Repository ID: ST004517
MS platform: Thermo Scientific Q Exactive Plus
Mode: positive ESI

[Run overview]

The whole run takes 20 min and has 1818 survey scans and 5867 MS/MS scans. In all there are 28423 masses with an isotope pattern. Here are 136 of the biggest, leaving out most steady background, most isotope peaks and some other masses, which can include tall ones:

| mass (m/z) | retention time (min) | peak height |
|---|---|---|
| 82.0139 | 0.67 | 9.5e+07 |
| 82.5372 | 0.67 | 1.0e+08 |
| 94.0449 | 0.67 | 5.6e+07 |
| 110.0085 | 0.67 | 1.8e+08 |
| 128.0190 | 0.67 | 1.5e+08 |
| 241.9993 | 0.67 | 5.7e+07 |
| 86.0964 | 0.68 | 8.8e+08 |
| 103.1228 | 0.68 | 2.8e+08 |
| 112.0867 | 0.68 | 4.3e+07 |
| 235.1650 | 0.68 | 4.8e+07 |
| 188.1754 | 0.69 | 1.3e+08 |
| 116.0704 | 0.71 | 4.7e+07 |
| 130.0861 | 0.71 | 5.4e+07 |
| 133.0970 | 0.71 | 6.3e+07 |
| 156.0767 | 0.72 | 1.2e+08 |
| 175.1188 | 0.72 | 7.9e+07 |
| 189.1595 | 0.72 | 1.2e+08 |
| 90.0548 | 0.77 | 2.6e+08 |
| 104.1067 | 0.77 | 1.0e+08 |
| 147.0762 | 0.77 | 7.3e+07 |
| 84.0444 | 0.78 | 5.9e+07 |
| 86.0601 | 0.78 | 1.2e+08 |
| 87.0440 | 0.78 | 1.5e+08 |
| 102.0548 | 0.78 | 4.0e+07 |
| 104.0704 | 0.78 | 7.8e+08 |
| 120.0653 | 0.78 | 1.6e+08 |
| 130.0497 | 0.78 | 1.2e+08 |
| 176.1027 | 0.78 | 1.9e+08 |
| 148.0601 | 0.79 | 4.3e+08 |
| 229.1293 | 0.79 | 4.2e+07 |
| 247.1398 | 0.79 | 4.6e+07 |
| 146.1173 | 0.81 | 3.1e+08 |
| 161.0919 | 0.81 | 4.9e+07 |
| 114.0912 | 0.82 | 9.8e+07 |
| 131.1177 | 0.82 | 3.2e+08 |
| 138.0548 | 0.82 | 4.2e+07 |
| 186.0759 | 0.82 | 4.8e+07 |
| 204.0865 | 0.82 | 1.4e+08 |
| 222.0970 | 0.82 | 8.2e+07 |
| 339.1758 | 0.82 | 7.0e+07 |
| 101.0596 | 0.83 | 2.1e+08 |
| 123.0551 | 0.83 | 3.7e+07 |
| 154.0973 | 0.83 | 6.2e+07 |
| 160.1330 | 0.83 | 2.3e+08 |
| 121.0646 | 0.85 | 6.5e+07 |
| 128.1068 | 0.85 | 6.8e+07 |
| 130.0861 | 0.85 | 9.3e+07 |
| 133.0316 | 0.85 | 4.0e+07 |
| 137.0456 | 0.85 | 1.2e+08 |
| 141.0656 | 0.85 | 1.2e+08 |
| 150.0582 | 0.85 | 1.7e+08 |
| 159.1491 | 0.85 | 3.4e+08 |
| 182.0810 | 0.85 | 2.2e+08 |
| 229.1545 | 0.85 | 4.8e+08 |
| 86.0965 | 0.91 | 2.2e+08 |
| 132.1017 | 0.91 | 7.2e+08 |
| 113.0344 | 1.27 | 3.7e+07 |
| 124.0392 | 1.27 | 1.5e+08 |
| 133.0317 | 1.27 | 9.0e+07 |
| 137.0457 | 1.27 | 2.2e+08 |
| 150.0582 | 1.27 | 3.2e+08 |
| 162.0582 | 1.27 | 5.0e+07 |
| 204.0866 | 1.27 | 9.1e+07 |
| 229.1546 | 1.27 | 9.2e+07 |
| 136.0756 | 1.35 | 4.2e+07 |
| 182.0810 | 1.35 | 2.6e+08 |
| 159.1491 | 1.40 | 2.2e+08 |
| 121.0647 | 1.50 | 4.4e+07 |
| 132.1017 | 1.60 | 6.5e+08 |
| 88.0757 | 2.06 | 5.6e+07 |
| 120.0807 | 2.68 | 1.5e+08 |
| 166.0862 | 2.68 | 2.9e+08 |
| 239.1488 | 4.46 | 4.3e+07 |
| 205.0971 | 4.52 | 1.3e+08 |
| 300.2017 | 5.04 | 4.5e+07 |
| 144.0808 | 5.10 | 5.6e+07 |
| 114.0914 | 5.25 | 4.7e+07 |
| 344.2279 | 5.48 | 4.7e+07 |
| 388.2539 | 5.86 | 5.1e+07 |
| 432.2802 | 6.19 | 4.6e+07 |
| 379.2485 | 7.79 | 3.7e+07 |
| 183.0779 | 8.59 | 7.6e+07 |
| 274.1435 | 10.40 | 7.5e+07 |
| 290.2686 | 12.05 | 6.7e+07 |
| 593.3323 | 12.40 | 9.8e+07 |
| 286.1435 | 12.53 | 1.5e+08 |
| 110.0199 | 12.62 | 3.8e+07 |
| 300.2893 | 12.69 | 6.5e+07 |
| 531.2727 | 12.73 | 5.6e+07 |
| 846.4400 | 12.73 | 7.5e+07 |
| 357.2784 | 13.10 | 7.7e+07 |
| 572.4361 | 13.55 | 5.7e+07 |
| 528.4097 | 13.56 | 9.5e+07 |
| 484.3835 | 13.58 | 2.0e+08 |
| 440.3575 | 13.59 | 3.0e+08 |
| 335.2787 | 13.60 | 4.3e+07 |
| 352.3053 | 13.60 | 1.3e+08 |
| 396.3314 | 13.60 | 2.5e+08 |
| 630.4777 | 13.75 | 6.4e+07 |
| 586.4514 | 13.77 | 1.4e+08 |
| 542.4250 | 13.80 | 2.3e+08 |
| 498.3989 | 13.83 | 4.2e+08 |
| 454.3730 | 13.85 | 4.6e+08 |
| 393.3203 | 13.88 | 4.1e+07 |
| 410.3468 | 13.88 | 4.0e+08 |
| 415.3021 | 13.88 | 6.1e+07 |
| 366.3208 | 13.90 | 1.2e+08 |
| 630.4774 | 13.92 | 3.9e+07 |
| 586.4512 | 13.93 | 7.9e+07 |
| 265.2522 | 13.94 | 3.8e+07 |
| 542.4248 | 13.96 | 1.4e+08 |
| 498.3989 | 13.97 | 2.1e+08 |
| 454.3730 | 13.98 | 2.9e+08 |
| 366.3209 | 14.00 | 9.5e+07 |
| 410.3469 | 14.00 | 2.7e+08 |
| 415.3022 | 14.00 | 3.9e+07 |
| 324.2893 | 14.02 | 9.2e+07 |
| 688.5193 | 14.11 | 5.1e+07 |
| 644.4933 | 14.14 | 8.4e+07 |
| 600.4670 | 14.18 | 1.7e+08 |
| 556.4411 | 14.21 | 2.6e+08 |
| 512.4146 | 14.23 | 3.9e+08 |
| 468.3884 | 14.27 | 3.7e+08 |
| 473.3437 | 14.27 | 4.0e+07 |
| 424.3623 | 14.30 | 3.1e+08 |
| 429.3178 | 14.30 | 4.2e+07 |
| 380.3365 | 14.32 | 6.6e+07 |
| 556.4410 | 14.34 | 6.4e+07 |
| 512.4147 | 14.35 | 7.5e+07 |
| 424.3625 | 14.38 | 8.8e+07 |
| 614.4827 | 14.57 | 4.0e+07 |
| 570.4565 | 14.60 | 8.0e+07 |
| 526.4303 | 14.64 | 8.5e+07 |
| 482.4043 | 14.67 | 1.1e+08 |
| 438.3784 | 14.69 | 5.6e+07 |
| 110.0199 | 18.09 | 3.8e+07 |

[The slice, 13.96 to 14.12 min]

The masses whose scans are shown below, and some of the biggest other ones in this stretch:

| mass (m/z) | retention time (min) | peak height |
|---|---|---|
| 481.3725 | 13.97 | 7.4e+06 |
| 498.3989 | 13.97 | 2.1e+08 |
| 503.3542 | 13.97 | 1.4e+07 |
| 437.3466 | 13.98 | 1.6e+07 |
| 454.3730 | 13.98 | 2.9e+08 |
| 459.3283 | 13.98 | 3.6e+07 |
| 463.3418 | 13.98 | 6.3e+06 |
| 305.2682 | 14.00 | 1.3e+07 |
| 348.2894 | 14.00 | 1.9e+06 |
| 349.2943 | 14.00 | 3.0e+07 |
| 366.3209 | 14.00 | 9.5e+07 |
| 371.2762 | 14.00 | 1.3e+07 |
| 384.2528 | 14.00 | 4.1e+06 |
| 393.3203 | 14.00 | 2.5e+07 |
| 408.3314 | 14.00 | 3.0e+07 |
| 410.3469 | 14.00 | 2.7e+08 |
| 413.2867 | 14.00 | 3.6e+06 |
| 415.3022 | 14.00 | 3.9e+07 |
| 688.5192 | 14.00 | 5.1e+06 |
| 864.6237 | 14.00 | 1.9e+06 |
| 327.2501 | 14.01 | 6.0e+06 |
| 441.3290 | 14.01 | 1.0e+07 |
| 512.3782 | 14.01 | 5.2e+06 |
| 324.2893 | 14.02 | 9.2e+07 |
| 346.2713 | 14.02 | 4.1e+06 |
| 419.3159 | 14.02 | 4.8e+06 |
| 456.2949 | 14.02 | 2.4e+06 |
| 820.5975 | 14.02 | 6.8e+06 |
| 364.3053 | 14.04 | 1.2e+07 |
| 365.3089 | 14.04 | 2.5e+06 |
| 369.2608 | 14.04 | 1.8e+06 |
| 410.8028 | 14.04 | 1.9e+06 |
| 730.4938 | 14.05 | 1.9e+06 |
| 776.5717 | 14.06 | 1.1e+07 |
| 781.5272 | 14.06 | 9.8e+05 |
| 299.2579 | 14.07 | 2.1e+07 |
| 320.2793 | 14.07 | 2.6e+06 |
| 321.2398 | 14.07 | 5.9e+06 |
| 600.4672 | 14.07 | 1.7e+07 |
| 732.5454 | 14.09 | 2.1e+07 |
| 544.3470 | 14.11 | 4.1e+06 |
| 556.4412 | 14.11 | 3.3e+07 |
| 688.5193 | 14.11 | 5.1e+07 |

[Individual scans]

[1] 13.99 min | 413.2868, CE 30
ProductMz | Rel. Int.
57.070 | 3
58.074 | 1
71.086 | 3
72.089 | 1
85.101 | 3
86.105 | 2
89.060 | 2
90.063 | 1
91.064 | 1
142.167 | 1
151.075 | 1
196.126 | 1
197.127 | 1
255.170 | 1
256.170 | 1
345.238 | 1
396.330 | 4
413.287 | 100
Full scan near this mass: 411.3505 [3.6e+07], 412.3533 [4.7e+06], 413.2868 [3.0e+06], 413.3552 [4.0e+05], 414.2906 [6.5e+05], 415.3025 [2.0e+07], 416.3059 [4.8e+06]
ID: Ion formula probably C21H42NaO6+. This ion alone may not settle the call.

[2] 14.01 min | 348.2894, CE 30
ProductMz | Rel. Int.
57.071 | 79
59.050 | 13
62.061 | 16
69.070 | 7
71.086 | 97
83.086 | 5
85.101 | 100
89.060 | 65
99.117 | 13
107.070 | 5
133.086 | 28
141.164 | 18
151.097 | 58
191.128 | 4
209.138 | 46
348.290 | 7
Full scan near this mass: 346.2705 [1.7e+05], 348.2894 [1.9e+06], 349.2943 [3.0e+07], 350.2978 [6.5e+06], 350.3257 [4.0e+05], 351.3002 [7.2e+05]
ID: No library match. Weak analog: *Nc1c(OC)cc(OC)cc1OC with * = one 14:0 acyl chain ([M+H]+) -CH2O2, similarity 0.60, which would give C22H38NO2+. No formula scored well. Fragments with one fitting formula: 141.164 C10H21+, 133.086 C6H13O3+, 99.117 C7H15+, 89.060 C4H9O2+, 85.101 C6H13+, 71.086 C5H11+, 69.070 C5H9+, 62.061 C2H8NO+, 59.050 C3H7O+, 57.071 C4H9+. Commonly read as 133.086 (polyethylene glycol unit), 89.060 (polyethylene glycol unit), though other structures fit.

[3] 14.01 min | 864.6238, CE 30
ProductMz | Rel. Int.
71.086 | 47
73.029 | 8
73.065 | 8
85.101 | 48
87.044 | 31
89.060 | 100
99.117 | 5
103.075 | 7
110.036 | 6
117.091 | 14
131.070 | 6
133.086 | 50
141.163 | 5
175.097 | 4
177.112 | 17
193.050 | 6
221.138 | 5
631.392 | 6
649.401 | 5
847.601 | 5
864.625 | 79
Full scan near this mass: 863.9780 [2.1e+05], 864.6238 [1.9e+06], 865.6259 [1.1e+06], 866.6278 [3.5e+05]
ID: Ion C42H90NO16+, likely [M+NH4]+ of C42H86O16; structure open. (p = 0.89).
Peak assignments: 71.086 C5H11+; 73.029 C3H5O2+; 73.065 C4H9O+; 85.101 C6H13+; 87.044 C4H7O2+; 89.060 C4H9O2+; 99.117 C7H15+; 103.075 C5H11O2+; 117.091 C6H13O2+; 131.070 C6H11O3+; 133.086 C6H13O3+; 141.163 C10H21+; 175.097 C8H15O4+; 177.112 C8H17O4+; 193.050 C10H9O4+; 221.138 C10H21O5+; 649.401 C29H61O15+; 847.601 C42H87O16+; 864.625 C42H90NO16+ (precursor)

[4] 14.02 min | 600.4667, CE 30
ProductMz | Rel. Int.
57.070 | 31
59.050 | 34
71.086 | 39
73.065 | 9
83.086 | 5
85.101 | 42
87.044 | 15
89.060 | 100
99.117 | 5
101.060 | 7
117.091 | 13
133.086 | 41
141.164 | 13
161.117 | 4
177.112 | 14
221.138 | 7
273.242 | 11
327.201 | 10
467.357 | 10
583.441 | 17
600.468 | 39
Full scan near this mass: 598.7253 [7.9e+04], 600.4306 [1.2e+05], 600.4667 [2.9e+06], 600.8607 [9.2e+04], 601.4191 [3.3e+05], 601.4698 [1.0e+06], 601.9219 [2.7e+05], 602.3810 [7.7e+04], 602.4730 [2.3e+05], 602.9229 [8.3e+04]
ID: Formula C30H62O10, ion [M+NH4]+. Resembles Polidocanol (CCCCCCCCCCCCOCCOCCOCCOCCOCCOCCOCCOCCOCCO) but not peak for peak; possibly an isomer. The spectrum does not place double bonds or branches.
Peak assignments: 57.070 C4H9+; 71.086 C5H11+; 73.065 C4H9O+; 83.086 C6H11+; 85.101 C6H13+; 87.044 C4H7O2+; 89.060 C4H9O2+; 99.117 C7H15+; 117.091 C6H13O2+; 133.086 C6H13O3+; 161.117 C8H17O3+; 177.112 C8H17O4+; 221.138 C10H21O5+; 327.201 C14H31O8+; 583.441 C30H63O10+; 600.468 C30H66NO10+ (precursor)

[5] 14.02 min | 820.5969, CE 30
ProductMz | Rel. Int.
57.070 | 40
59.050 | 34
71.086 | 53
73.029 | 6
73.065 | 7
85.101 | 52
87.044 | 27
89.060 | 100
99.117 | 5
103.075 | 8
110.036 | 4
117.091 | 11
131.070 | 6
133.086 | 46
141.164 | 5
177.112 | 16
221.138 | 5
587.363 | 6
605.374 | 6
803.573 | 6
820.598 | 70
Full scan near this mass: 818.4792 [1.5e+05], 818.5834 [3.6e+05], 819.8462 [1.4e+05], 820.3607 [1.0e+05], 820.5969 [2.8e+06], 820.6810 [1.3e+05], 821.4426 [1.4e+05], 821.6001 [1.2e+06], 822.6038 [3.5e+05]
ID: Ion C40H86NO15+, likely [M+NH4]+ of C40H82O15; structure open. (p = 0.85).
Peak assignments: 57.070 C4H9+; 59.050 C3H7O+; 71.086 C5H11+; 73.029 C3H5O2+; 73.065 C4H9O+; 85.101 C6H13+; 87.044 C4H7O2+; 89.060 C4H9O2+; 99.117 C7H15+; 103.075 C5H11O2+; 117.091 C6H13O2+; 131.070 C6H11O3+; 133.086 C6H13O3+; 141.164 C10H21+; 177.112 C8H17O4+; 221.138 C10H21O5+; 605.374 C27H57O14+; 803.573 C40H83O15+; 820.598 C40H86NO15+ (precursor)

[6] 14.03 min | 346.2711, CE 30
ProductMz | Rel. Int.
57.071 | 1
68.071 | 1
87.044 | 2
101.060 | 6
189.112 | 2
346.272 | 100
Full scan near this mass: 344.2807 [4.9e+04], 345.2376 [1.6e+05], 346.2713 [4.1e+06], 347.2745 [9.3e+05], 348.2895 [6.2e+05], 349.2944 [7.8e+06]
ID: Lipid NAE 18:2 (C20H37NO2, [M+Na]+); chains and positions are not fixed. This ion alone may not settle the call. (p = 0.92).
Peak assignments: 57.071 C4H9+; 87.044 C4H7O2+; 101.060 C5H9O2+; 346.272 C20H37NNaO2+ (precursor)

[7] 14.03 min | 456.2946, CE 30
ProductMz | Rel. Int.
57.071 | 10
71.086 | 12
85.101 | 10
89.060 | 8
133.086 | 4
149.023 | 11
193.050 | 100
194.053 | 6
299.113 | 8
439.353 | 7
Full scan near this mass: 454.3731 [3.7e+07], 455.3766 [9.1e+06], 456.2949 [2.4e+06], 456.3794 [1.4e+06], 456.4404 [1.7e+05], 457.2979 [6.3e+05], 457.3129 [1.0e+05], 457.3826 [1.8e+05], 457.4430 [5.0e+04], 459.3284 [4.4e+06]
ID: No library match. No formula scored well. Fragments with one fitting formula: 89.060 C4H9O2+, 85.101 C6H13+, 71.086 C5H11+, 57.071 C4H9+.

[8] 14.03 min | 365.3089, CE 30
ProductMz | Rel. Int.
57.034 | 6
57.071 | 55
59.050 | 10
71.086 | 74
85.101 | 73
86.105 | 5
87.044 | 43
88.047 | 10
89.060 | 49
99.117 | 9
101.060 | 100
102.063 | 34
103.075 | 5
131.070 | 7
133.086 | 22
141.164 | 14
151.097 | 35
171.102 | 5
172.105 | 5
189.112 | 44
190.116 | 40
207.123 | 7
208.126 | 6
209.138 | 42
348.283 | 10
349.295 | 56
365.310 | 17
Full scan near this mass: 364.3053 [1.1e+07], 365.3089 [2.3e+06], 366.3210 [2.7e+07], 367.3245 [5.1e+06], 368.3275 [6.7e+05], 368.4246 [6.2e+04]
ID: Ion C19H42NO5+, likely [M+NH4]+ of C19H38O5; structure open. What was isolated is the M+1 isotope of that ion. (p = 0.88)

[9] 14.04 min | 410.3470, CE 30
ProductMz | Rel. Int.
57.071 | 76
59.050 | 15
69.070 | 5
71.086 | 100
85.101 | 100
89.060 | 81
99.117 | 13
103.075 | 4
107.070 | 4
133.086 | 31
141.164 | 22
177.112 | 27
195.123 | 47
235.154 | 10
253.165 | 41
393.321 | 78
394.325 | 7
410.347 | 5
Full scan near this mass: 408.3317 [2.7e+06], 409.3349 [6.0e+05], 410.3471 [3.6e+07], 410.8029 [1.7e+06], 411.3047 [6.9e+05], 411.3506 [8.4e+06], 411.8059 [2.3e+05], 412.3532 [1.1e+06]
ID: Ion C21H48NO6+, likely [M+NH4]+ of C21H44O6; structure open. (p = 0.98).
Candidates for C21H44O6 [M+NH4]+, with the chance of each: CCCCCCCCCCOCCCOCCOCCOCCOCCO (in silico): 0.06; CCCCCCCCCCOCC(C)OCCOCCOCCOCCO (in silico): 0.05; not listed: 0.89
Peak assignments: 57.071 C4H9+; 59.050 C3H7O+; 69.070 C5H9+; 71.086 C5H11+; 85.101 C6H13+; 99.117 C7H15+; 103.075 C5H11O2+; 107.070 C4H11O3+; 141.164 C10H21+; 195.123 C8H19O5+; 253.165 C11H25O6+; 393.321 C21H45O6+; 410.347 C21H48NO6+ (precursor)

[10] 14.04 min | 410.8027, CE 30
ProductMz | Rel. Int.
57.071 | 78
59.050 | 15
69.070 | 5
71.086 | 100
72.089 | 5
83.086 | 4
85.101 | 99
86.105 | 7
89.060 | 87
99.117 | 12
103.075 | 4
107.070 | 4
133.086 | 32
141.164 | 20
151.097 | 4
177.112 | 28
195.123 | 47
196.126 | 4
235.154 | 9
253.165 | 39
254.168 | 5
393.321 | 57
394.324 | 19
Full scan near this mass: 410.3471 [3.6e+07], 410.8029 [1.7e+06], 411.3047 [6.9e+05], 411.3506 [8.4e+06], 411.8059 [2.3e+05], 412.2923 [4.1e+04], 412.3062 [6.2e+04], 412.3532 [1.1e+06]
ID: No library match. No formula scored well. Fragments with one fitting formula: 141.164 C10H21+, 133.086 C6H13O3+, 99.117 C7H15+, 89.060 C4H9O2+, 85.101 C6H13+, 71.086 C5H11+, 69.070 C5H9+, 59.050 C3H7O+, 57.071 C4H9+. Commonly read as 133.086 (polyethylene glycol unit), 89.060 (polyethylene glycol unit), though other structures fit. The spectrum may be mixed.

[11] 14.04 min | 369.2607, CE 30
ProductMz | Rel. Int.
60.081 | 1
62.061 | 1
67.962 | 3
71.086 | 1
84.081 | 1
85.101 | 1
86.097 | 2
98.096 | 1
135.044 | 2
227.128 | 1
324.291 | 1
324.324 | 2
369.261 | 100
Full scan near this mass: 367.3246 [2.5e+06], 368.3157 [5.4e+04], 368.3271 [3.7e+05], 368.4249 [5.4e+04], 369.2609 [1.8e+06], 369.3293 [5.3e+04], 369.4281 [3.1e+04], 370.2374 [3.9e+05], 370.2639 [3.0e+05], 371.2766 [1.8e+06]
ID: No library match. No formula scored well. Fragments with one fitting formula: 98.096 C6H12N+, 86.097 C5H12N+, 85.101 C6H13+, 84.081 C5H10N+, 71.086 C5H11+, 62.061 C2H8NO+, 60.081 C3H10N+. Commonly read as 86.097 (leucine or isoleucine immonium), 84.081 (lysine or pipecolate immonium), though other structures fit.

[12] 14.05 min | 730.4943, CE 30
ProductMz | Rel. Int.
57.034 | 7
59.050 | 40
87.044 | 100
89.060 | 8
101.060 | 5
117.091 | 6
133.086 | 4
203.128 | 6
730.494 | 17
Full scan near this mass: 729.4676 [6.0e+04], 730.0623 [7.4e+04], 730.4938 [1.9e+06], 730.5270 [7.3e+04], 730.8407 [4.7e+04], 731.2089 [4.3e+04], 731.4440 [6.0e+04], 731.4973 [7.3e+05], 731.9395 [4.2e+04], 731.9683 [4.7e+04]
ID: Ion formula probably C35H72NO14+. (p = 0.64).
Peak assignments: 57.034 C3H5O+; 59.050 C3H7O+; 87.044 C4H7O2+; 89.060 C4H9O2+; 101.060 C5H9O2+; 117.091 C6H13O2+; 133.086 C6H13O3+; 203.128 C10H19O4+; 730.494 C35H72NO14+ (precursor)

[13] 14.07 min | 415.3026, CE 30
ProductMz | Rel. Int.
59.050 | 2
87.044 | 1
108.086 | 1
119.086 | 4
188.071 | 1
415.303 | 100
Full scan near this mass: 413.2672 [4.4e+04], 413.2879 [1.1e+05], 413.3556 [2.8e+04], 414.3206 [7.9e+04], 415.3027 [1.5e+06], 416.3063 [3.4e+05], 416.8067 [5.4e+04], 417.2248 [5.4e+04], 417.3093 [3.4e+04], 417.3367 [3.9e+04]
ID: Elutes with scan 9, and the two masses fit one molecule, C21H44O6, as [M+NH4]+ there and [M+Na]+ here. The ion is then C21H44NaO6+.
Peak assignments: 59.050 C3H7O+; 87.044 C4H7O2+; 119.086 C9H11+; 415.303 C21H44NaO6+ (precursor)

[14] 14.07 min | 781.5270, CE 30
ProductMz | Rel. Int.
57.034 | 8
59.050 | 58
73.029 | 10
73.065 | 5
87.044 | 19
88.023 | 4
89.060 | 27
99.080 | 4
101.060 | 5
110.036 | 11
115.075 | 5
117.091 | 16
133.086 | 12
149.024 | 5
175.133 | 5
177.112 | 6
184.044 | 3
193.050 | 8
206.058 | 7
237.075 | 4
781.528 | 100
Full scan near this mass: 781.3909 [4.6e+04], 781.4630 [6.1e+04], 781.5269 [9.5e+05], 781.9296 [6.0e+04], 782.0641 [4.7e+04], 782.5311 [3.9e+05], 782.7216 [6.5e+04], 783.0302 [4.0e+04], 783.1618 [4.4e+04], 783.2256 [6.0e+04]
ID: Ion C38H78NaO14+, likely [M+Na]+ of C38H78O14; structure open. This ion alone may not settle the call. (p = 0.83).
Peak assignments: 57.034 C3H5O+; 59.050 C3H7O+; 73.029 C3H5O2+; 73.065 C4H9O+; 87.044 C4H7O2+; 89.060 C4H9O2+; 99.080 C6H11O+; 101.060 C5H9O2+; 110.036 C6H6O2+•; 115.075 C6H11O2+; 117.091 C6H13O2+; 133.086 C6H13O3+; 149.024 C8H5O3+; 175.133 C9H19O3+; 177.112 C8H17O4+; 193.050 C10H9O4+; 206.058 C11H10O4+•; 237.075 C12H13O5+; 781.528 C38H78NaO14+ (precursor)

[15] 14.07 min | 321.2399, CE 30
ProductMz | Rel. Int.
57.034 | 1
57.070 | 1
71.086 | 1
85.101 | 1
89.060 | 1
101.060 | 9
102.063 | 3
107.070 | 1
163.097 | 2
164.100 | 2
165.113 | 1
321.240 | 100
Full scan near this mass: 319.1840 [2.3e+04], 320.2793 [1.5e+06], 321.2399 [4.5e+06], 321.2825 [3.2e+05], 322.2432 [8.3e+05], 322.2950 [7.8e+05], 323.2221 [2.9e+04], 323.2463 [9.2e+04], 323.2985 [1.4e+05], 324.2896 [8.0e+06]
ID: Ion C18H34NaO3+, likely [M+Na]+ of C18H34O3; structure open. This ion alone may not settle the call. (p = 0.78).
Peak assignments: 57.034 C3H5O+; 57.070 C4H9+; 71.086 C5H11+; 85.101 C6H13+; 101.060 C5H9O2+; 107.070 C4H11O3+; 321.240 C18H34NaO3+ (precursor)

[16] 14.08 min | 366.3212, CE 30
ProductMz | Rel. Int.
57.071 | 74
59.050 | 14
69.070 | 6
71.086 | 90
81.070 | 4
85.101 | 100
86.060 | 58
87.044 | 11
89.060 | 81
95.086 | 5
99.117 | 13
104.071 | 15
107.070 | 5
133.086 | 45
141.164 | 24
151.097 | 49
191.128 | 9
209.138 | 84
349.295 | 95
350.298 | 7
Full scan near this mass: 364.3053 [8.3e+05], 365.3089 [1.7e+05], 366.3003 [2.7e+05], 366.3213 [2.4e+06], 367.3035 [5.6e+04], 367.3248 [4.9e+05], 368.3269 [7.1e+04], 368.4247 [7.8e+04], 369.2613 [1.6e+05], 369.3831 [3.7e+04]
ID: Composition C19H44NO5+; not identified further. (p = 0.98).
Peak assignments: 57.071 C4H9+; 59.050 C3H7O+; 69.070 C5H9+; 71.086 C5H11+; 81.070 C6H9+; 85.101 C6H13+; 87.044 C4H7O2+; 95.086 C7H11+; 99.117 C7H15+; 107.070 C4H11O3+; 141.164 C10H21+; 151.097 C6H15O4+; 191.128 C9H19O4+; 209.138 C9H21O5+; 349.295 C19H41O5+

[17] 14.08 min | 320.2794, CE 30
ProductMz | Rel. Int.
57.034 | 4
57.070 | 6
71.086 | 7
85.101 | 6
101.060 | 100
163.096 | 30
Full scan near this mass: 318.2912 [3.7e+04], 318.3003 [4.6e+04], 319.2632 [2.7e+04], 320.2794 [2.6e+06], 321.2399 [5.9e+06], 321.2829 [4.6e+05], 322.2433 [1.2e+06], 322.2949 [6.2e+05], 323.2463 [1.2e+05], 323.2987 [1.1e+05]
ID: Ion C17H38NO4+, likely [M+NH4]+ of C17H34O4; structure open. (p = 0.98).
Peak assignments: 57.034 C3H5O+; 57.070 C4H9+; 71.086 C5H11+; 85.101 C6H13+; 101.060 C5H9O2+; 163.096 C7H15O4+

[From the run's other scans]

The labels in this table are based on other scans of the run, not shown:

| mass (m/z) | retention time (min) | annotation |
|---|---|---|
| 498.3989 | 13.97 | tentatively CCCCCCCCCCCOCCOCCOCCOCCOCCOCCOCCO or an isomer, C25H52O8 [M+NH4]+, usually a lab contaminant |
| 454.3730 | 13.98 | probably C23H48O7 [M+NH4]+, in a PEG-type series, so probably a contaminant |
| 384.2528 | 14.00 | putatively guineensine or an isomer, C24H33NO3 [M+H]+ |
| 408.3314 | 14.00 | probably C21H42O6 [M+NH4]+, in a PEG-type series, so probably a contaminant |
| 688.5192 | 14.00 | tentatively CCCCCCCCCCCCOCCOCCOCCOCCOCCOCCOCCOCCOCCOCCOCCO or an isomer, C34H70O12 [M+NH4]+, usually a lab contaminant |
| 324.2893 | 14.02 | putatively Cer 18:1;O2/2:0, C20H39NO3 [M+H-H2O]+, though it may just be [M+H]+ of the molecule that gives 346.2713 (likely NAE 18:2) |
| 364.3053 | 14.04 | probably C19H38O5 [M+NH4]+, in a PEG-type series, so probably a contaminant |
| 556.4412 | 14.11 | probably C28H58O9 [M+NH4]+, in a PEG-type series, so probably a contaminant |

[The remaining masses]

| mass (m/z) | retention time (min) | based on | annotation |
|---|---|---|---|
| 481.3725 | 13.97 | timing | probably [M+H]+ of the molecule that gives 498.3989 (tentatively CCCCCCCCCCCOCCOCCOCCOCCOCCOCCOCCO or an isomer), usually a lab contaminant |
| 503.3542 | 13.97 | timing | probably [M+Na]+ of the molecule that gives 498.3989 (tentatively CCCCCCCCCCCOCCOCCOCCOCCOCCOCCOCCO or an isomer), usually a lab contaminant |
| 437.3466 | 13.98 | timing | probably [M+H]+ of the molecule that gives 454.3730 (C23H48O7), in a PEG-type series, so probably a contaminant |
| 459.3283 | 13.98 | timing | probably [M+Na]+ of the molecule that gives 454.3730 (C23H48O7), in a PEG-type series, so probably a contaminant |
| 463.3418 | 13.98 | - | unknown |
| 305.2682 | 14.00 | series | probably an ethoxylated polymer, one of a series with steps of C2H4O |
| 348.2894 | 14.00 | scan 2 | unknown |
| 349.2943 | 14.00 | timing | probably [M+H]+ of the molecule that gives 366.3209 (C19H40O5), in a PEG-type series, so probably a contaminant |
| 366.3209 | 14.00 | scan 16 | C19H44NO5+, which with 349.2943 and 371.2762 fits [M+NH4]+ of C19H40O5, in a PEG-type series, so probably a contaminant |
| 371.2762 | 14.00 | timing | probably [M+Na]+ of the molecule that gives 366.3209 (C19H40O5), in a PEG-type series, so probably a contaminant |
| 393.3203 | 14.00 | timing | probably [M+H]+ of the molecule that gives 410.3469 (C21H44O6), in a PEG-type series, so probably a contaminant |
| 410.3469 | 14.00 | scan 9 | probably C21H44O6 [M+NH4]+, in a PEG-type series, so probably a contaminant |
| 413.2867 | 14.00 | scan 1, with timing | probably [M+Na]+ of the molecule that gives 408.3314 (C21H42O6), in a PEG-type series, so probably a contaminant |
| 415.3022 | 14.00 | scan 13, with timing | probably [M+Na]+ of the molecule that gives 410.3469 (C21H44O6), in a PEG-type series, so probably a contaminant |
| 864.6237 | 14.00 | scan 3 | probably C42H86O16 [M+NH4]+ |
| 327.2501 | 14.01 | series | probably an ethoxylated polymer, one of a series with steps of C2H4O |
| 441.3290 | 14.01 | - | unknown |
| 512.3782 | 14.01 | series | probably an ethoxylated polymer, one of a series with steps of C2H4O |
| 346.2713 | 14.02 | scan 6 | likely NAE 18:2, C20H37NO2 [M+Na]+ |
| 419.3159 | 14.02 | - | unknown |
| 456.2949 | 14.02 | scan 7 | unknown |
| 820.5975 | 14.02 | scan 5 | probably C40H82O15 [M+NH4]+, in a PEG-type series, so probably a contaminant |
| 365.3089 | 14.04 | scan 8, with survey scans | probably an isotope peak of 364.3053 |
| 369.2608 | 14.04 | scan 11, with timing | probably [M+Na]+ of the molecule that gives 364.3053 (C19H38O5), in a PEG-type series, so probably a contaminant |
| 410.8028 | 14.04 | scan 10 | unknown |
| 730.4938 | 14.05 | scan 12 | tentatively C35H72NO14+ |
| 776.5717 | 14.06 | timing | probably [M+NH4]+ of the molecule that gives 781.5272 (C38H78O14) |
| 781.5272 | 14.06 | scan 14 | probably C38H78O14 [M+Na]+ |
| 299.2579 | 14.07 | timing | probably [M+H]+ of the molecule that gives 321.2398 (C18H34O3) |
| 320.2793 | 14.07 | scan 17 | probably C17H34O4 [M+NH4]+, in a PEG-type series, so probably a contaminant |
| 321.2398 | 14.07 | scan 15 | probably C18H34O3 [M+Na]+ |
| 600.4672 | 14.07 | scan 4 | tentatively Polidocanol or an isomer, C30H62O10 [M+NH4]+, usually a lab contaminant |
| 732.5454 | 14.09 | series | probably an ethoxylated polymer, one of a series with steps of C2H4O |
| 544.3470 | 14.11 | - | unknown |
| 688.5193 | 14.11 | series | probably an ethoxylated polymer, one of a series with steps of C2H4O |

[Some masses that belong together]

- At 13.97 min, 3 masses probably come from one molecule, tentatively CCCCCCCCCCCOCCOCCOCCOCCOCCOCCOCCO or an isomer (C25H52O8), usually a lab contaminant: 498.3989 [M+NH4]+, 481.3725 [M+H]+ and 503.3542 [M+Na]+.
- At 13.98 min, 3 masses probably come from one molecule, C23H48O7, in a PEG-type series, so probably a contaminant: 454.3730 [M+NH4]+, 437.3466 [M+H]+ and 459.3283 [M+Na]+.
- At 14.00 min, 3 masses probably come from one molecule, C21H44O6, in a PEG-type series, so probably a contaminant: 410.3469 [M+NH4]+, 393.3203 [M+H]+ and 415.3022 [M+Na]+.
- At 14.00 min, 2 masses probably come from one molecule, C21H42O6, in a PEG-type series, so probably a contaminant: 408.3314 [M+NH4]+ and 413.2867 [M+Na]+.
- At 14.00 min, 3 masses probably come from one molecule, C19H40O5, in a PEG-type series, so probably a contaminant: 366.3209 [M+NH4]+, 349.2943 [M+H]+ and 371.2762 [M+Na]+.
- At 14.04 min, 2 masses probably come from one molecule, C19H38O5, in a PEG-type series, so probably a contaminant: 364.3053 [M+NH4]+ and 369.2608 [M+Na]+.
- At 14.06 min, 2 masses probably come from one molecule, C38H78O14: 781.5272 [M+Na]+ and 776.5717 [M+NH4]+.
- At 14.07 min, 2 masses probably come from one molecule, C18H34O3: 321.2398 [M+Na]+ and 299.2579 [M+H]+.